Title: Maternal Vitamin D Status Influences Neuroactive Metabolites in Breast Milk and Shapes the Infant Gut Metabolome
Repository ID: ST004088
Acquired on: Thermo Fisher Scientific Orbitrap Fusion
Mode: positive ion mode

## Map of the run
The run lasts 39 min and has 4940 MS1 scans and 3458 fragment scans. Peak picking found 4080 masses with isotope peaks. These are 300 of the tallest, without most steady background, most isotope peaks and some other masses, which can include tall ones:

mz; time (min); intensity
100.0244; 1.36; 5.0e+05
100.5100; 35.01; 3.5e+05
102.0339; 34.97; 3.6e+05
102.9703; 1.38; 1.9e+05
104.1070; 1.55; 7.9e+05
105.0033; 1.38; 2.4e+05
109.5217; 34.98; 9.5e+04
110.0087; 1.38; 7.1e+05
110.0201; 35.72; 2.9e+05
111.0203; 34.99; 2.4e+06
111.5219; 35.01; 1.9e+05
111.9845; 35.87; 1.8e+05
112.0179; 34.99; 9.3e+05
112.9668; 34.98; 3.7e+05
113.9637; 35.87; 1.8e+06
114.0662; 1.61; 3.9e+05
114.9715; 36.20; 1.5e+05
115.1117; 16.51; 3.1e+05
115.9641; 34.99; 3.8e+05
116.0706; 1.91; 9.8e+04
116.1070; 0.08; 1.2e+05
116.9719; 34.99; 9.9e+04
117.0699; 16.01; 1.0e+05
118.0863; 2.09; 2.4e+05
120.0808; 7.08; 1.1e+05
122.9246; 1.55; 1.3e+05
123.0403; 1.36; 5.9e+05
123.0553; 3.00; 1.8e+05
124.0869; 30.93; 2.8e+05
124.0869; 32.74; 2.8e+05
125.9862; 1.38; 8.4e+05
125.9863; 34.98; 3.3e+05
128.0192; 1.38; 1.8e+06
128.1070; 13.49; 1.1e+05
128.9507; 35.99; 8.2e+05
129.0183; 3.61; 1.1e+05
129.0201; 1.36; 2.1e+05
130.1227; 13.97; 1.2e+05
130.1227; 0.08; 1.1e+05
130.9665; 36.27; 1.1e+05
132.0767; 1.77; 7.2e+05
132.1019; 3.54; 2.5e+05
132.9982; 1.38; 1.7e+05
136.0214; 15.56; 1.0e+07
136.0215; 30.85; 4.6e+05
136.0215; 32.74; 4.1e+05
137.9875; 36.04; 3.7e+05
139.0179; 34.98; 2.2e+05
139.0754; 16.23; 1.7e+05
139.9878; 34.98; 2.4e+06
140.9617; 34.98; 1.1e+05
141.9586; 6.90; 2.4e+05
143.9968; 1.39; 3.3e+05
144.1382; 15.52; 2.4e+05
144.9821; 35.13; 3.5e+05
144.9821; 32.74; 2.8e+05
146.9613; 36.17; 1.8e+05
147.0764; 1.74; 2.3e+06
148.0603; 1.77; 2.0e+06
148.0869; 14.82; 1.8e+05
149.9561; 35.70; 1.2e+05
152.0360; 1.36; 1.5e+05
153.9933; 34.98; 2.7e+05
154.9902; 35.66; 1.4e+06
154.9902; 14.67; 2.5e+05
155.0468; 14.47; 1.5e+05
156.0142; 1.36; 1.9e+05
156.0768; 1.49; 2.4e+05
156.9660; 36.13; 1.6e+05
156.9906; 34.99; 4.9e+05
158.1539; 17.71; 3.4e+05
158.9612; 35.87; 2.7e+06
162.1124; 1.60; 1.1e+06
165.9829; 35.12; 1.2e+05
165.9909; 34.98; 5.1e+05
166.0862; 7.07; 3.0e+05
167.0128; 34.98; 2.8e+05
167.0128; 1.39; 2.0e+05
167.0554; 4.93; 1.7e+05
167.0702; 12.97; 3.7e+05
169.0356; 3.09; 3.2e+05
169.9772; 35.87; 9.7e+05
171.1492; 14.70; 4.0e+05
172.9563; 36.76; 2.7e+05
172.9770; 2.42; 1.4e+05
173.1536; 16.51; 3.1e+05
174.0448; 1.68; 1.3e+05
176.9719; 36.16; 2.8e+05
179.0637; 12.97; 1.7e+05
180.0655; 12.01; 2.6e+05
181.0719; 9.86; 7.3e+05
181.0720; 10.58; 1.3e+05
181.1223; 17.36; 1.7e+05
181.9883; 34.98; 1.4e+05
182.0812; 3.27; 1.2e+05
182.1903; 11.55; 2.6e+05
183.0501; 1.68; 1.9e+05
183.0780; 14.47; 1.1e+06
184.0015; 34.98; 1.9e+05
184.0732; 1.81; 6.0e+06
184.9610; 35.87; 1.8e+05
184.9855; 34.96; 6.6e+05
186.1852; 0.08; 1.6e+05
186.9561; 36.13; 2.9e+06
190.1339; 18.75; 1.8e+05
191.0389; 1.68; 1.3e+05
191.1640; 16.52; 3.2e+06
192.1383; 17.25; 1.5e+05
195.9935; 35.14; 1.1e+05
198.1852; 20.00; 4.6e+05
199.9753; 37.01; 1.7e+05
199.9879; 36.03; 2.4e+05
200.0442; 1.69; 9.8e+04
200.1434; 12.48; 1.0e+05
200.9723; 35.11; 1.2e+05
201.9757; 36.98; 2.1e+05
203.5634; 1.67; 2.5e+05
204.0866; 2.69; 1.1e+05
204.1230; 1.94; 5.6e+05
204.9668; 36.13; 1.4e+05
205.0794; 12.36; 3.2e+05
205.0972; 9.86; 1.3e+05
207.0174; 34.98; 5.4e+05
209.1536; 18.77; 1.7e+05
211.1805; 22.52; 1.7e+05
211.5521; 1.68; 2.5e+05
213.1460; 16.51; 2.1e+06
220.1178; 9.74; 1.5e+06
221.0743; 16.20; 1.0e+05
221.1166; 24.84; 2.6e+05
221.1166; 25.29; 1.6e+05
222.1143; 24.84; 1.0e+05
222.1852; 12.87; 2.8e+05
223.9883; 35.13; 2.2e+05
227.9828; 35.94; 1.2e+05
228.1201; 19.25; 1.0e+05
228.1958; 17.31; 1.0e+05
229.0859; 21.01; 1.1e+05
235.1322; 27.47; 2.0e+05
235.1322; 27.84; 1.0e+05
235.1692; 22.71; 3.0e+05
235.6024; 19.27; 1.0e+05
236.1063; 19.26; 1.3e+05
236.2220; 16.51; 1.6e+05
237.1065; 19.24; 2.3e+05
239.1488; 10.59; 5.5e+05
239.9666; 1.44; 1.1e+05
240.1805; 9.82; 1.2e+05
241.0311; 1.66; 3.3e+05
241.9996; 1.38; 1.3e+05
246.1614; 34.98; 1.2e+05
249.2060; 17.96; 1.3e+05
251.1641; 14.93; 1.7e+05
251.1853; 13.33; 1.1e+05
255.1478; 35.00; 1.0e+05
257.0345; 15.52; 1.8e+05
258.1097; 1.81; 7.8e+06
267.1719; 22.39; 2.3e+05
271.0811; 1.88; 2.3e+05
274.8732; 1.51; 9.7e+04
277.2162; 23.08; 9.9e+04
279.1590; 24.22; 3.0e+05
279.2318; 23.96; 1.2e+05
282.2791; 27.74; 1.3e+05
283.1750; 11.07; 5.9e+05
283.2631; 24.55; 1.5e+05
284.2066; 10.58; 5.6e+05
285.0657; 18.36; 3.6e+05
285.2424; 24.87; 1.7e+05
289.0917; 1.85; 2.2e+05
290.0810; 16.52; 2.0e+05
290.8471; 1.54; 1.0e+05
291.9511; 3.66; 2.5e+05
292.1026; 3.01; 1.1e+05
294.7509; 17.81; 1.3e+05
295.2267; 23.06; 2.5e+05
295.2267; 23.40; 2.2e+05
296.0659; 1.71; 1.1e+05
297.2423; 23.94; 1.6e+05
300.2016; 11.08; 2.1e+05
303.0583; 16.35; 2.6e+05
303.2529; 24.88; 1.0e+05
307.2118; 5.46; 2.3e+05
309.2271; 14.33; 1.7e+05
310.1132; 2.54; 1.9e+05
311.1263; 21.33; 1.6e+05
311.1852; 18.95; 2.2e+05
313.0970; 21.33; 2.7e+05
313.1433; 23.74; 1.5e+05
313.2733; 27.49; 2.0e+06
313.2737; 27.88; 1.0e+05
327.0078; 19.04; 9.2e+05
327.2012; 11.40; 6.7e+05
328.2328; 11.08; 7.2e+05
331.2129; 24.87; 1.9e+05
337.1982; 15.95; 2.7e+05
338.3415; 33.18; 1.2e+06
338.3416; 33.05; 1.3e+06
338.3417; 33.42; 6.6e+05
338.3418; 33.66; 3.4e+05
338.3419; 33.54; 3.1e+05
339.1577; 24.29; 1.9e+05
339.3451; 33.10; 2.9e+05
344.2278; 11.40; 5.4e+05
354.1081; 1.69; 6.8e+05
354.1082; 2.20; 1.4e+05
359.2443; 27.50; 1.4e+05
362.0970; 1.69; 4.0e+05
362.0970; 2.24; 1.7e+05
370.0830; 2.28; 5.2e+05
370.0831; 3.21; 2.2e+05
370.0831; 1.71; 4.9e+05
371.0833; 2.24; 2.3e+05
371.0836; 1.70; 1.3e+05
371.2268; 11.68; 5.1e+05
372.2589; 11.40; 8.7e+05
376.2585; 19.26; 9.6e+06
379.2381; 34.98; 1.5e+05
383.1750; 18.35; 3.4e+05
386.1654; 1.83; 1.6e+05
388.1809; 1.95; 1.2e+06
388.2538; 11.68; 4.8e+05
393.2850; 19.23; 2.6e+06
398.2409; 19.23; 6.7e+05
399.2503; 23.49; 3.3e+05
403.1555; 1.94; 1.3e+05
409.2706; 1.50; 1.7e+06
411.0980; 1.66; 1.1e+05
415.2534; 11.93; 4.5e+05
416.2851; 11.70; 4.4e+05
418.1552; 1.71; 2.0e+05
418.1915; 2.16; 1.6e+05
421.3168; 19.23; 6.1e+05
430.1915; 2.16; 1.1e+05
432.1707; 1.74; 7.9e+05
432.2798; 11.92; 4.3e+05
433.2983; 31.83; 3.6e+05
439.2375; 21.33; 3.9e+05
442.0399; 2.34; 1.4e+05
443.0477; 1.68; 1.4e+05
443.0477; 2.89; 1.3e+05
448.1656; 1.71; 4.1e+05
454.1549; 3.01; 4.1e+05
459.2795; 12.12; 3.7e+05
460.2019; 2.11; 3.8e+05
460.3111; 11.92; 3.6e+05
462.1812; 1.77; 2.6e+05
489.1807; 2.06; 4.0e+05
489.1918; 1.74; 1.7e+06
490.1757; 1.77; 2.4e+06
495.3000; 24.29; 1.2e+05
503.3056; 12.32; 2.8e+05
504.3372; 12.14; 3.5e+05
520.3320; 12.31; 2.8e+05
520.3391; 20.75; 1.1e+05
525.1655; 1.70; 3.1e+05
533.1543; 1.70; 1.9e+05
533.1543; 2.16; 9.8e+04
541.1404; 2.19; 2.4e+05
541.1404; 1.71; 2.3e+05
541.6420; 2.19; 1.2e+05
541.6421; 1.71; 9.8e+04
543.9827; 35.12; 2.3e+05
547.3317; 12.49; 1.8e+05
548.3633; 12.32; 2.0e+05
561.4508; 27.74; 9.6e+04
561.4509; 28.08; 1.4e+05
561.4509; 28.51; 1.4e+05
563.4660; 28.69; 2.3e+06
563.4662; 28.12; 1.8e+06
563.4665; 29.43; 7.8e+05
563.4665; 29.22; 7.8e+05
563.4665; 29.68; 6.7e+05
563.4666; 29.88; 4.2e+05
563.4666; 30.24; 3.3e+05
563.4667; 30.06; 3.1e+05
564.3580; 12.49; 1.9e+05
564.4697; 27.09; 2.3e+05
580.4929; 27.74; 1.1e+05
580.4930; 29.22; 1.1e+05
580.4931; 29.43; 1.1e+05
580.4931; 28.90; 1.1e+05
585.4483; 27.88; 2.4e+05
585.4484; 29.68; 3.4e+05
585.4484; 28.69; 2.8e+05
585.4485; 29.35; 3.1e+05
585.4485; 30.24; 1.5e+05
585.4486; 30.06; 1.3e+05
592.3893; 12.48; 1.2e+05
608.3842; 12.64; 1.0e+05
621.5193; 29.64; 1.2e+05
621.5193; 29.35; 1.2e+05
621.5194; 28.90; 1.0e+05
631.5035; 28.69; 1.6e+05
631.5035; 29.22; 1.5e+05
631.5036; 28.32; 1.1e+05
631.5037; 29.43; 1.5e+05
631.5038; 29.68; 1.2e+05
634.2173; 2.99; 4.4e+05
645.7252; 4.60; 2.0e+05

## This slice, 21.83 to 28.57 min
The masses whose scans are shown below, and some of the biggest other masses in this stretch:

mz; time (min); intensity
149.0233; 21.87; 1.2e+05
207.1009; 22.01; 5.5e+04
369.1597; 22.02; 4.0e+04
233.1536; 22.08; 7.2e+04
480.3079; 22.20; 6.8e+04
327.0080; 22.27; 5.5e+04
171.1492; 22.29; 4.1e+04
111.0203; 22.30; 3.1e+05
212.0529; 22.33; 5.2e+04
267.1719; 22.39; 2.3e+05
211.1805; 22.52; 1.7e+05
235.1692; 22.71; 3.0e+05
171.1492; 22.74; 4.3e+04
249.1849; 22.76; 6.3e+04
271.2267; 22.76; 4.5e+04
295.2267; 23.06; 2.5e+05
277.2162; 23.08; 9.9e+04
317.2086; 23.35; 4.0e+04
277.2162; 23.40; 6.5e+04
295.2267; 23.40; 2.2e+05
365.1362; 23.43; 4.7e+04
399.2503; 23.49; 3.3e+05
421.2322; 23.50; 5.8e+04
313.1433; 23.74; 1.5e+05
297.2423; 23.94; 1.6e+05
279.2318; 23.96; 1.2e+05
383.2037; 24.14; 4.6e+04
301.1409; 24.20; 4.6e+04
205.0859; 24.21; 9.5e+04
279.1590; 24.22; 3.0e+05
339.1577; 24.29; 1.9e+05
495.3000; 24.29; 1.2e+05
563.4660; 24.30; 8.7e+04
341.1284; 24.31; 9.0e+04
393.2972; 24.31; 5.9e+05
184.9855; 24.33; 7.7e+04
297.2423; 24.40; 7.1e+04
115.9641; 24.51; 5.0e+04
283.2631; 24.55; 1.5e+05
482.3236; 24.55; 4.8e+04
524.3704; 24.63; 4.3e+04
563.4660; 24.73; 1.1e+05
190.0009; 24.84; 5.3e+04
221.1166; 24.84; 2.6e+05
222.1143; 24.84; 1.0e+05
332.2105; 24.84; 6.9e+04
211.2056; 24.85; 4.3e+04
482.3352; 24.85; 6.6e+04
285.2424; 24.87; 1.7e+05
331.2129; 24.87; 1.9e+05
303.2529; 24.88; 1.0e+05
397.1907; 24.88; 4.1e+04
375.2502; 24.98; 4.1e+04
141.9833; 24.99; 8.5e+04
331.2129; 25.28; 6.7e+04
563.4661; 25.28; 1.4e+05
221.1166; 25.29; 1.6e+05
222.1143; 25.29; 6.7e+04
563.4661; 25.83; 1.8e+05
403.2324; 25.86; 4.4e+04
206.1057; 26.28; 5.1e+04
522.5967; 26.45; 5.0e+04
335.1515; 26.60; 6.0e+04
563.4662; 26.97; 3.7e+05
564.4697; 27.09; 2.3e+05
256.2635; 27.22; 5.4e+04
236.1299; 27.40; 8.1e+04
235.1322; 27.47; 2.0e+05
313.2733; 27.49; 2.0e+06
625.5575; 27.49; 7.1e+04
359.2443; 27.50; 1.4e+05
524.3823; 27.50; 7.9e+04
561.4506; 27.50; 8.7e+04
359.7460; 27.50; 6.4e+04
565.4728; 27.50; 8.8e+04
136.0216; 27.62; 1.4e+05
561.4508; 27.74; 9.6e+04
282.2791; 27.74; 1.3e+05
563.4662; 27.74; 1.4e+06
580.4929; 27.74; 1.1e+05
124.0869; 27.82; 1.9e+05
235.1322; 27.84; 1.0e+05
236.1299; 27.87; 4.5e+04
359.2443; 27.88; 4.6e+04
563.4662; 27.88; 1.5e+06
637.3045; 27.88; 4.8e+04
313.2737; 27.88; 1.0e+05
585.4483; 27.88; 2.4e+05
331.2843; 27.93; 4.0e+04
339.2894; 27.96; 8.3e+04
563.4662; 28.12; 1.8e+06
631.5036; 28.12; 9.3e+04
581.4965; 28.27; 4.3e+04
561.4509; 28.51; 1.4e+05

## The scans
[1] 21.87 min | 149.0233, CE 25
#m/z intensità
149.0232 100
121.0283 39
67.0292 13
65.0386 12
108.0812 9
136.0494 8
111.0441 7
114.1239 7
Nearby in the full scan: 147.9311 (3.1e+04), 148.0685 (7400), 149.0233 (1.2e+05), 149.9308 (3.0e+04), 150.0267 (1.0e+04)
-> Fragments: 121.0283 C7H5O2+, 65.0386 C5H5+. Ion formula C8H5O3+; adduct and structure open. May be an in-source fragment. Confidence 1.00.

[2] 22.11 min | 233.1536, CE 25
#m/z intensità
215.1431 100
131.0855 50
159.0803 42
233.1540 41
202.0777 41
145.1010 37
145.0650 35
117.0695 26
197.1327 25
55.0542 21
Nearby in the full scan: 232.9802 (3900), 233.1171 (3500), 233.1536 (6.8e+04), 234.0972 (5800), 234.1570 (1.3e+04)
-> Ion formula C15H21O2+; adduct and structure open. Confidence 1.00.

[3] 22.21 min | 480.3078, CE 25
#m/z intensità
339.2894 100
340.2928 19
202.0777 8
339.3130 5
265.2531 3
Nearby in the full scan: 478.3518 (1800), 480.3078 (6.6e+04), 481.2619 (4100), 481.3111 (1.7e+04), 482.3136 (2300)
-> lysophosphatidylethanolamine; LPE 18:1; C23H46NO7P; [M+H]+.

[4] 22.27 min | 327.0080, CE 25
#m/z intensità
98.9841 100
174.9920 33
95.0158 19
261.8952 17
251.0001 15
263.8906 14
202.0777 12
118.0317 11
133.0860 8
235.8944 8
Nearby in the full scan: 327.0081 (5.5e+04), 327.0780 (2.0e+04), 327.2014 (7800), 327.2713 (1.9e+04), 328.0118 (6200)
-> Ion C9H19Cl3O4P+, likely [M+H]+ of C9H18Cl3O4P; structure open. Confidence 0.82. Likely class: Organic phosphoric acids and derivatives. The spectrum may be mixed.

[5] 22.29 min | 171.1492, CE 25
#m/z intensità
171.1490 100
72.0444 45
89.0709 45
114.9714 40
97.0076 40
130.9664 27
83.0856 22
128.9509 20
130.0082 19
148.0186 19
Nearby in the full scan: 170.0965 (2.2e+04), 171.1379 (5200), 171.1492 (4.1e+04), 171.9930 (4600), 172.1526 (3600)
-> Assigned ions: 89.0709 C3H9N2O+, 83.0856 C6H11+, 72.0444 C3H6NO+. Tentative composition C9H19N2O+.

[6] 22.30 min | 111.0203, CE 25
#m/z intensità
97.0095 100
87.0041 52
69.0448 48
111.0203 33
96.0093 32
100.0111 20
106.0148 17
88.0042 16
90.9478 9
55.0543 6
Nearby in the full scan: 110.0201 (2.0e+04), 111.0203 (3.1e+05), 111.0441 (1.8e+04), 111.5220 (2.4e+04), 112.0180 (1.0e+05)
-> Not annotated.

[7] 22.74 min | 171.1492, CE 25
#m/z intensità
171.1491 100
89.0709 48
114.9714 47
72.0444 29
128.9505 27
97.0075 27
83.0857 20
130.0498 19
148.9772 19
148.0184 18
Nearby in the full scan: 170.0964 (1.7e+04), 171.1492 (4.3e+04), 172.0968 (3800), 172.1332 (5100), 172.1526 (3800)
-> Tentative composition C9H19N2O+.

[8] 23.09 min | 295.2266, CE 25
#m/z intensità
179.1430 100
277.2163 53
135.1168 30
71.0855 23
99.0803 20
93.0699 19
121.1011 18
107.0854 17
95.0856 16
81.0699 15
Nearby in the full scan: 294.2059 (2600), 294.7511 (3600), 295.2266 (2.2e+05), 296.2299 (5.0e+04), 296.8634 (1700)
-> Ion C18H31O3+, likely [M+H]+ of C18H30O3; structure open. Confidence 0.91.

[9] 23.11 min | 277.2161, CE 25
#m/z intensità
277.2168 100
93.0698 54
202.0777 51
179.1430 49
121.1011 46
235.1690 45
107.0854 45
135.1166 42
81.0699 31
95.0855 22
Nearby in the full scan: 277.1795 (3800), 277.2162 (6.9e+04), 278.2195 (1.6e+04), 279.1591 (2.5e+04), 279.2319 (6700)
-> Appears at about the same time as scan 8, and the two masses fit one molecule, C18H30O3, as [M+H]+ there and [M+H-H2O]+ here. That would make the ion C18H29O2+.

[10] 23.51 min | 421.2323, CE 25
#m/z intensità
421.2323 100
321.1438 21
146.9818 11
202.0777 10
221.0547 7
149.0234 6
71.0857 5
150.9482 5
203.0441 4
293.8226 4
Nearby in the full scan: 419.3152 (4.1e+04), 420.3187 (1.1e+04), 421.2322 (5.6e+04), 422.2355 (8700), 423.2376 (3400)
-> Fragments: 321.1438 C12H27NaO6P+, 221.0547 C6H15NaO5P+, 203.0441 C6H13NaO4P+, 146.9818 C2H5NaO4P+, 71.0857 C5H11+. Tri(butoxyethyl)phosphate, CCCCOCCOP(=O)(OCCOCCCC)OCCOCCCC or a close isomer (C18H39O7P, [M+Na]+). Confidence 1.00. Likely class: Organic phosphoric acids and derivatives.
Ranked candidates for C18H39O7P [M+Na]+: Tri(butoxyethyl)phosphate, CCCCOCCOP(=O)(OCCOCCCC)OCCOCCCC (52%); not listed (48%)

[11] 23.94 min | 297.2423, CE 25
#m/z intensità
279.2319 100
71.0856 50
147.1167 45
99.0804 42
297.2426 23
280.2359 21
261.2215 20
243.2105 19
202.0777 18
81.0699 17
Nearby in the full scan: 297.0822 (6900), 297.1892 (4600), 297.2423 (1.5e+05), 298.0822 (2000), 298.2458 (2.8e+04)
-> Mass differences fit H2O to 279.2319, 2 H2O to 261.2215, 3 H2O to 243.2105. A weak lead: FA 18:2;O, C18H32O3, [M+H]+. Confidence 0.65.

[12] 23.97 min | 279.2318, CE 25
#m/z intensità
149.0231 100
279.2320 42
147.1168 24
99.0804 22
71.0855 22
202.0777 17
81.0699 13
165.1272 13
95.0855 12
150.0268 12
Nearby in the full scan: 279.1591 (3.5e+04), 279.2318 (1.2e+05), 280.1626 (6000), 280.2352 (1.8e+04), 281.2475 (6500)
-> Elutes with scan 11, and the two masses fit one molecule, C18H32O3, as [M+H]+ there and [M+H-H2O]+ here. The ion is then C18H31O2+.

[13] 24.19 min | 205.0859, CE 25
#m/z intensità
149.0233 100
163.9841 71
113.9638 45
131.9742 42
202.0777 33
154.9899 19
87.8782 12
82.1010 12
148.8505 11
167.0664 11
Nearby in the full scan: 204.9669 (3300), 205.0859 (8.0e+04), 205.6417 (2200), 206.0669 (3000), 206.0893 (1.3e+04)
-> Mass differences fit C4H8 to 149.0233. Tentative composition C12H13O3+. The call may need more than this one scan. Some main peaks are unassigned, so the spectrum may be mixed.

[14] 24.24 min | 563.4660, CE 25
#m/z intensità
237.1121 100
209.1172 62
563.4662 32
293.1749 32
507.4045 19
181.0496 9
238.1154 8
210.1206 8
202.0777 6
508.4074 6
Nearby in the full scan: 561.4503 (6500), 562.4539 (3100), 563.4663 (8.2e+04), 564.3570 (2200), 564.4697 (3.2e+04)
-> Mass differences fit C4H8 to 507.4045. Tentative composition C35H63O5+. Confidence 0.52.

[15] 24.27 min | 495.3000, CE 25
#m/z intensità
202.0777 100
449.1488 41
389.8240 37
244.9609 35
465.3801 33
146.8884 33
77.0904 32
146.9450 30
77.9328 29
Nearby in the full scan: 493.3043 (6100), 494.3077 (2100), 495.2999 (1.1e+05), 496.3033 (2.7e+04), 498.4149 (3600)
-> [M]+ of C33H39N2O2; best candidate, uncertain: Cc1ccc(-c2ccc3c(c2)C=C(C(=O)Nc2ccc(C[N+](C)(C)C4CCOCC4)cc2)CCC3)cc1. Some main peaks are unassigned, so the spectrum may be mixed.

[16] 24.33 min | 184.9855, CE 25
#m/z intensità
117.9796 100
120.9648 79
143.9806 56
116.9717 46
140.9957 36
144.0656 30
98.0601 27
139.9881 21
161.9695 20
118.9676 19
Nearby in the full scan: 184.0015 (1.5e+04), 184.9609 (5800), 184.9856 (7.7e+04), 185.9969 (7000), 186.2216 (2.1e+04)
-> Mass differences fit CO2 to 140.9957.

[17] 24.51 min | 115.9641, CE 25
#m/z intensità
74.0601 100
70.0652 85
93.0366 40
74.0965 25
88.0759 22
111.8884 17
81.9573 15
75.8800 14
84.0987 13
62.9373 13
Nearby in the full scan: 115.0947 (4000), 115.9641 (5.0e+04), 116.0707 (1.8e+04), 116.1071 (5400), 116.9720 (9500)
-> Unknown.

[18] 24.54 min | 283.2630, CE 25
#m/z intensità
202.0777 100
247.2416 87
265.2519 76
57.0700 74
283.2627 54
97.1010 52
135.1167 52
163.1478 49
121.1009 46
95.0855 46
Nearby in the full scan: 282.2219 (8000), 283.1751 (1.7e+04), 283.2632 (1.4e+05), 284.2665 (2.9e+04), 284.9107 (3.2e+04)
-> Mass differences fit H2O to 265.2519, 2 H2O to 247.2416. Peaks explained: 265.2519 C18H33O+, 247.2416 C18H31+, 97.1010 C7H13+, 57.0700 C4H9+. Ion formula C18H35O2+; adduct and structure open. Confidence 0.95.

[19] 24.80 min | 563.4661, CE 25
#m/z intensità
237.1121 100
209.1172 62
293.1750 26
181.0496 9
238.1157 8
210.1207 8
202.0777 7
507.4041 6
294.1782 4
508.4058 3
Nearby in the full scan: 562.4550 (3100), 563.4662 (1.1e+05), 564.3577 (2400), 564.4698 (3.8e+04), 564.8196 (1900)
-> Tentative composition C35H63O5+. Confidence 0.52.

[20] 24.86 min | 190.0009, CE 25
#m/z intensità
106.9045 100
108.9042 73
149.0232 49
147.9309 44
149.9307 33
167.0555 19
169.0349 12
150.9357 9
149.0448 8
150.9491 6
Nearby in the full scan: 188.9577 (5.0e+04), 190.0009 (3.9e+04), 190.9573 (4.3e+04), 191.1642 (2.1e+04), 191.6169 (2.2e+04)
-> Reads as inorganic or metal-containing ion. Confidence 0.65.

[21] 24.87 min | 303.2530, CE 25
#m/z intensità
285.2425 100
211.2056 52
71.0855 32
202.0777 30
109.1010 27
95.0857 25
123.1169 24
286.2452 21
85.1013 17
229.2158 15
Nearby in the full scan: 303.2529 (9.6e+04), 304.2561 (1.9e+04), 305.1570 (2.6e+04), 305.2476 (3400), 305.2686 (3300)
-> The precursor loses H2O (water) to 285.2425. C17H34O4, [M+H]+: MG 14:0 or an isomer (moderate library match). Compound class: monoacylglycerol.

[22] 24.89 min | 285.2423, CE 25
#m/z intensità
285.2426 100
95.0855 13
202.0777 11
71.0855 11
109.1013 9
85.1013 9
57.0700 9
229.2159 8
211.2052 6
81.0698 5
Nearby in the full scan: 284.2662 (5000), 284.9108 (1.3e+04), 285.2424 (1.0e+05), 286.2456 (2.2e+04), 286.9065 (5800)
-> Appears at about the same time as scan 21, and the two masses fit one molecule, C17H34O4, as [M+H]+ there and [M+H-H2O]+ here. The ion is then C17H33O3+.

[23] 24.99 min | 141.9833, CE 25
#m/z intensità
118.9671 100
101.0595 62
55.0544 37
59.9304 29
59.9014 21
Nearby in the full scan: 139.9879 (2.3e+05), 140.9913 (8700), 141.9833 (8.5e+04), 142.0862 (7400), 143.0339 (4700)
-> No annotation.

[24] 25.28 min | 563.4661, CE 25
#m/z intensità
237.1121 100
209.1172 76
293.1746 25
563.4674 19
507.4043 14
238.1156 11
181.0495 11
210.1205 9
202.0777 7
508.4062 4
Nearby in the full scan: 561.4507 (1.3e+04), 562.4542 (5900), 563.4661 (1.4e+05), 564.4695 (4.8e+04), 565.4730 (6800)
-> Assigned product ions: 507.4043 C31H55O5+, 293.1746 C17H25O4+, 237.1121 C13H17O4+, 209.1172 C12H17O3+, 181.0495 C9H9O4+. Ion C35H63O5+, likely [M+H]+ of C35H62O5; structure open. Confidence 0.94.

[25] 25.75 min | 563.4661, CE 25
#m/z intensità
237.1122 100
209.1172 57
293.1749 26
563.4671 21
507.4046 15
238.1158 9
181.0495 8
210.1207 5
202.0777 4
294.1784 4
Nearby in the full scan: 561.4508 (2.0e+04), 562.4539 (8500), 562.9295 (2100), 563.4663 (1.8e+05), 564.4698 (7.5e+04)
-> Ion C35H63O5+, likely [M+H]+ of C35H62O5; structure open. Confidence 0.94.

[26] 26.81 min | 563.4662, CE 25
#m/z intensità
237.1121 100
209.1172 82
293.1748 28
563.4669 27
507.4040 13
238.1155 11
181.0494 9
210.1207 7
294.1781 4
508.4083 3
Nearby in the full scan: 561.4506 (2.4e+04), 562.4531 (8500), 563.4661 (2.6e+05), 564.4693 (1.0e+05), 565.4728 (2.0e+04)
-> Mass differences fit C4H8 to 507.4040. Tentative composition C35H63O5+. Confidence 0.52.

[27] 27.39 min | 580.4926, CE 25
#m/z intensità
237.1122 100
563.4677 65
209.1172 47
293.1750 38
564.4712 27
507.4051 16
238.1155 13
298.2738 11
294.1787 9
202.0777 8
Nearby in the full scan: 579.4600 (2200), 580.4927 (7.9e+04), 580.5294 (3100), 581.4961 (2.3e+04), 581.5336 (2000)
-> Ion C35H66NO5+, likely [M+NH4]+ of C35H62O5; structure open. Confidence 0.81.

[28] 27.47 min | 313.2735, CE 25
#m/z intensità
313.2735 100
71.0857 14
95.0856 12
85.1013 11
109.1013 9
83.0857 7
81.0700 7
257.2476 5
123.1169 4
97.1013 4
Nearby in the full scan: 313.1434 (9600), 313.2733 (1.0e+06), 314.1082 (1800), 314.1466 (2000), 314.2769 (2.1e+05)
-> Assigned ions: 95.0856 C7H11+, 85.1013 C6H13+, 71.0857 C5H11+. Ion formula C19H37O3+; adduct and structure open. Confidence 1.00. Likely class: Glycerolipids.

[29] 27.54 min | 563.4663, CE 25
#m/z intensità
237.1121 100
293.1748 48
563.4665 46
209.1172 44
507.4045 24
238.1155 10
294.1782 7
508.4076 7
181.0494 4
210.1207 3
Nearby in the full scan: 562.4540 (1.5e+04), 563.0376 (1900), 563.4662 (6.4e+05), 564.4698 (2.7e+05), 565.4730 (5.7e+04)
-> Elutes with scan 27, and together they fit one molecule, C35H62O5, as [M+NH4]+ there and [M+H]+ here. So this ion is probably C35H63O5+.

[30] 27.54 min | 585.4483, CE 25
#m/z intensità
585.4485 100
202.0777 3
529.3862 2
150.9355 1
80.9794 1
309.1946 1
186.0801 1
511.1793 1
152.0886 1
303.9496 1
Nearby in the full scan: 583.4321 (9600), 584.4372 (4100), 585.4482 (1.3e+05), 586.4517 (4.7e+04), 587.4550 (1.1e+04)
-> Mass differences fit C4H8 to 529.3862. Ion formula C35H62NaO5+; adduct and structure open. This ion alone may not settle the call.

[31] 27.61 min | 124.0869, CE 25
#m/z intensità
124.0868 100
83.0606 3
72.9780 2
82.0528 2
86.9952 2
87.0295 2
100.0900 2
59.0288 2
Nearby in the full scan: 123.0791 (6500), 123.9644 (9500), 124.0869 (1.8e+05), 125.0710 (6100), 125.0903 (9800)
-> Tentative composition C6H10N3+.

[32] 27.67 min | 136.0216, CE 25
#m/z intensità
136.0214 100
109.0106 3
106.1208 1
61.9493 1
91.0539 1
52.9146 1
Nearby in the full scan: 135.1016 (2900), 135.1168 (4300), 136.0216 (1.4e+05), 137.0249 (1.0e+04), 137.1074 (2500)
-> Mass differences fit HCN to 109.0106. Ion formula C7H6NS+; adduct and structure open.

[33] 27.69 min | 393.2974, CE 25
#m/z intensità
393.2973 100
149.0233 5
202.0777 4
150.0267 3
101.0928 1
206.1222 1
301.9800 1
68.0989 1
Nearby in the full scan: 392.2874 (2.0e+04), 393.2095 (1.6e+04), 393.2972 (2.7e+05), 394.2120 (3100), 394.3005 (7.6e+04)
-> Tentative composition C22H42NaO4+. A better scan would help confirm this.

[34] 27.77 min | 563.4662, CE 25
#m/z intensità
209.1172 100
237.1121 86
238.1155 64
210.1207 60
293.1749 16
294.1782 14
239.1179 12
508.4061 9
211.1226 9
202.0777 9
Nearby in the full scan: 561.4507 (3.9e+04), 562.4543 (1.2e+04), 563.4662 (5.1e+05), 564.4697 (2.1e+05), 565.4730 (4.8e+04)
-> Tentative composition C35H63O5+. This ion alone may not settle the call. Confidence 0.89.

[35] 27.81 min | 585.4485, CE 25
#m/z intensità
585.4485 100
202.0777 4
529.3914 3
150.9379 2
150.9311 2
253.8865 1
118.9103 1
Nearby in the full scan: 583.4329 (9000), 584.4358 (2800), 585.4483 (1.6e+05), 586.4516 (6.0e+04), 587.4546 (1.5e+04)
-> Ion formula C35H62NaO5+; adduct and structure open. This ion alone may not settle the call.

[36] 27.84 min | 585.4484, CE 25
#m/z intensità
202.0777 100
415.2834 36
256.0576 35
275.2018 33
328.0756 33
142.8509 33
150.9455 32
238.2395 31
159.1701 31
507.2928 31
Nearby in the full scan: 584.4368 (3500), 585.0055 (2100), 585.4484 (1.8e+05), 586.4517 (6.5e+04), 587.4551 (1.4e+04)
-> Ion formula C35H62NaO5+; adduct and structure open. This ion alone may not settle the call. Some main peaks are unassigned, so the spectrum may be mixed.

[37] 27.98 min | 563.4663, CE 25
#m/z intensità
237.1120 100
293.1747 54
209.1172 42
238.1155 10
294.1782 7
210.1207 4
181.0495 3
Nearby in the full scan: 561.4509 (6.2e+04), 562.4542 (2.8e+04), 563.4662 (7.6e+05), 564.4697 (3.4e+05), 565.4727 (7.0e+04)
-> Tentative composition C35H63O5+. Confidence 0.52.

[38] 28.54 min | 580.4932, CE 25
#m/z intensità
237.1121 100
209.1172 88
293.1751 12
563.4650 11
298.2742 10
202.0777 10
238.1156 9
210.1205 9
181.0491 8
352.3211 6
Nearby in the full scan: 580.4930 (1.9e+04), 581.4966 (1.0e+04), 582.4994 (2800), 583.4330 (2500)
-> Mass differences fit NH3 to 563.4650. Ion C35H66NO5+, likely [M+NH4]+ of C35H62O5; structure open. Confidence 0.83.

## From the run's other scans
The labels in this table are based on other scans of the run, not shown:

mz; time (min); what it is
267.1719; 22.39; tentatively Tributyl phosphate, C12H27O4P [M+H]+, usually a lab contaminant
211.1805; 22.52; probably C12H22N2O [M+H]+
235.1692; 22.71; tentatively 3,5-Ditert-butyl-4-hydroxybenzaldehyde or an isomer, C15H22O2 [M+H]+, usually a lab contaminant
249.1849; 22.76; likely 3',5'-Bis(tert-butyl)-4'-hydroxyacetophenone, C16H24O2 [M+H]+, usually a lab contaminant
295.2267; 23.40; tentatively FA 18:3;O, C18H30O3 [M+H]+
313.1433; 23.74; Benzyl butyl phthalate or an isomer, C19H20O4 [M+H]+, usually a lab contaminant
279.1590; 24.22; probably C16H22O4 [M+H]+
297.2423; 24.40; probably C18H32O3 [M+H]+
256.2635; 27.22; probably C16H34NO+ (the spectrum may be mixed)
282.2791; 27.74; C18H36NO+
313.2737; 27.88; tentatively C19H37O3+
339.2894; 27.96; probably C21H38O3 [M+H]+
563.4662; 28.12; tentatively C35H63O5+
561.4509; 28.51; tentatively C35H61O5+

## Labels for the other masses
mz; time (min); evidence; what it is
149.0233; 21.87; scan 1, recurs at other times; C8H5O3+ (perhaps background, or a peak's tail)
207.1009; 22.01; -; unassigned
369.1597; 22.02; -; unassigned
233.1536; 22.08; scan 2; C15H21O2+
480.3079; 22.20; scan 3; LPE 18:1, C23H46NO7P [M+H]+
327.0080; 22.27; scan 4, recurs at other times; probably C9H18Cl3O4P [M+H]+ (the spectrum may be mixed) (perhaps background, or a peak's tail)
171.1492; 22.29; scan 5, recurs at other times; tentatively C9H19N2O+ (perhaps background, or a peak's tail)
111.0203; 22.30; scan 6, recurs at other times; unassigned (perhaps background, or a peak's tail)
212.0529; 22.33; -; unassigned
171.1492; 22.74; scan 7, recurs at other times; tentatively C9H19N2O+ (perhaps background, or a peak's tail)
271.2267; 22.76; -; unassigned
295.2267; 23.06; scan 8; probably C18H30O3 [M+H]+
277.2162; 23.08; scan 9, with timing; probably [M+H-H2O]+ of the molecule that gives 295.2267 (C18H30O3)
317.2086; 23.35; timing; probably [M+Na]+ of the molecule that gives 295.2267 (tentatively FA 18:3;O)
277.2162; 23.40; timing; probably [M+H-H2O]+ of the molecule that gives 295.2267 (tentatively FA 18:3;O)
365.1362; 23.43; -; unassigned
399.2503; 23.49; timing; probably [M+H]+ of the molecule that gives 421.2322 (Tri(butoxyethyl)phosphate or an isomer), usually a lab contaminant
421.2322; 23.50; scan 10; Tri(butoxyethyl)phosphate or an isomer, C18H39O7P [M+Na]+, usually a lab contaminant
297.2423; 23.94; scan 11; tentatively FA 18:2;O, C18H32O3 [M+H]+
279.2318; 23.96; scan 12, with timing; probably [M+H-H2O]+ of the molecule that gives 297.2423 (tentatively FA 18:2;O)
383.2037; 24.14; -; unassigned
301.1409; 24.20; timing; probably [M+Na]+ of the molecule that gives 279.1590 (C16H22O4)
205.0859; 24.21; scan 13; tentatively C12H13O3+ (the spectrum may be mixed)
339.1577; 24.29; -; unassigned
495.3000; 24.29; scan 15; tentatively Cc1ccc(-c2ccc3c(c2)C=C(C(=O)Nc2ccc(C[N+](C)(C)C4CCOCC4)cc2)CCC3)cc1, C33H39N2O2 [M]+ (the spectrum may be mixed)
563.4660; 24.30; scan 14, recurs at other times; tentatively C35H63O5+ (perhaps background, or a peak's tail)
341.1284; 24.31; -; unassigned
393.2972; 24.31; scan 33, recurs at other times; tentatively C22H42NaO4+ (perhaps background, or a peak's tail)
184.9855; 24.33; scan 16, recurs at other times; unassigned (perhaps background, or a peak's tail)
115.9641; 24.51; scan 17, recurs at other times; unassigned (perhaps background, or a peak's tail)
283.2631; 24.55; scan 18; C18H35O2+
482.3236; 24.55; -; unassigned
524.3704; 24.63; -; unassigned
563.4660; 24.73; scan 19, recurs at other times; tentatively C35H63O5+ (perhaps background, or a peak's tail)
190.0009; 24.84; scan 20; probably an inorganic or metal-containing ion
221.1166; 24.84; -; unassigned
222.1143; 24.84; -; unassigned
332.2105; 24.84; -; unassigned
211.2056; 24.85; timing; probably an in-source fragment of the molecule that gives 303.2529 (tentatively MG 14:0 or an isomer)
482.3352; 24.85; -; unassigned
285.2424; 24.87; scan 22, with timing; probably [M+H-H2O]+ of the molecule that gives 303.2529 (tentatively MG 14:0 or an isomer)
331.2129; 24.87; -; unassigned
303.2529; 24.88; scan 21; tentatively MG 14:0 or an isomer, C17H34O4 [M+H]+
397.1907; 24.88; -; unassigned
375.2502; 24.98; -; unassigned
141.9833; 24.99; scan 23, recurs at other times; unassigned (perhaps background, or a peak's tail)
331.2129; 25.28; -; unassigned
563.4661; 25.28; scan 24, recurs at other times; probably C35H62O5 [M+H]+ (perhaps background, or a peak's tail)
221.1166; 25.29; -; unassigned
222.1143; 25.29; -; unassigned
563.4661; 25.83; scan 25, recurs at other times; probably C35H62O5 [M+H]+ (perhaps background, or a peak's tail)
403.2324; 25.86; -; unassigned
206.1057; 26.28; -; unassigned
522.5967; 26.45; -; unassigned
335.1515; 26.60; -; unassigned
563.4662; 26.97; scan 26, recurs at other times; tentatively C35H63O5+ (perhaps background, or a peak's tail)
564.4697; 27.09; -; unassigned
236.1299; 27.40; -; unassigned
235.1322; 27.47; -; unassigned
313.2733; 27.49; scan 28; C19H37O3+
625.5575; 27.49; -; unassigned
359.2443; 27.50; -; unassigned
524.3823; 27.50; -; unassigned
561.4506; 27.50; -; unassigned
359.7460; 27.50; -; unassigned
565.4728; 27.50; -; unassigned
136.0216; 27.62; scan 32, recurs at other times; probably C7H6NS+ (perhaps background, or a peak's tail)
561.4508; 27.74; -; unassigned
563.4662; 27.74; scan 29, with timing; probably [M+H]+ of the molecule that gives 580.4929 (C35H62O5)
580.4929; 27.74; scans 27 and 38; probably C35H62O5 [M+NH4]+
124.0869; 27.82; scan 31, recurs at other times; tentatively C6H10N3+ (perhaps background, or a peak's tail)
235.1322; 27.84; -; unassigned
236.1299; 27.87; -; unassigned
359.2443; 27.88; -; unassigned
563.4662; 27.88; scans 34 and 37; tentatively C35H63O5+
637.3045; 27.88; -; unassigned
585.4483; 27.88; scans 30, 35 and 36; probably C35H62NaO5+
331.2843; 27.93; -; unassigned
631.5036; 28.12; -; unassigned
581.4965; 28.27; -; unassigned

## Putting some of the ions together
- At 23.06 min, 2 masses probably come from one molecule, C18H30O3: 295.2267 [M+H]+ and 277.2162 [M+H-H2O]+.
- At 23.40 min, 3 masses probably come from one molecule, tentatively FA 18:3;O (C18H30O3): 295.2267 [M+H]+, 317.2086 [M+Na]+ and 277.2162 [M+H-H2O]+.
- At 23.50 min, 2 masses probably come from one molecule, Tri(butoxyethyl)phosphate or an isomer (C18H39O7P), usually a lab contaminant: 421.2322 [M+Na]+ and 399.2503 [M+H]+.
- At 23.94 min, 2 masses probably come from one molecule, tentatively FA 18:2;O (C18H32O3): 297.2423 [M+H]+ and 279.2318 [M+H-H2O]+.
- At 24.22 min, 2 masses probably come from one molecule, C16H22O4: 279.1590 [M+H]+ and 301.1409 [M+Na]+.
- At 24.88 min, 3 masses probably come from one molecule, tentatively MG 14:0 or an isomer (C17H34O4): 303.2529 [M+H]+, 285.2424 [M+H-H2O]+ and 211.2056 fragment.
- At 27.74 min, 2 masses probably come from one molecule, C35H62O5: 580.4929 [M+NH4]+ and 563.4662 [M+H]+.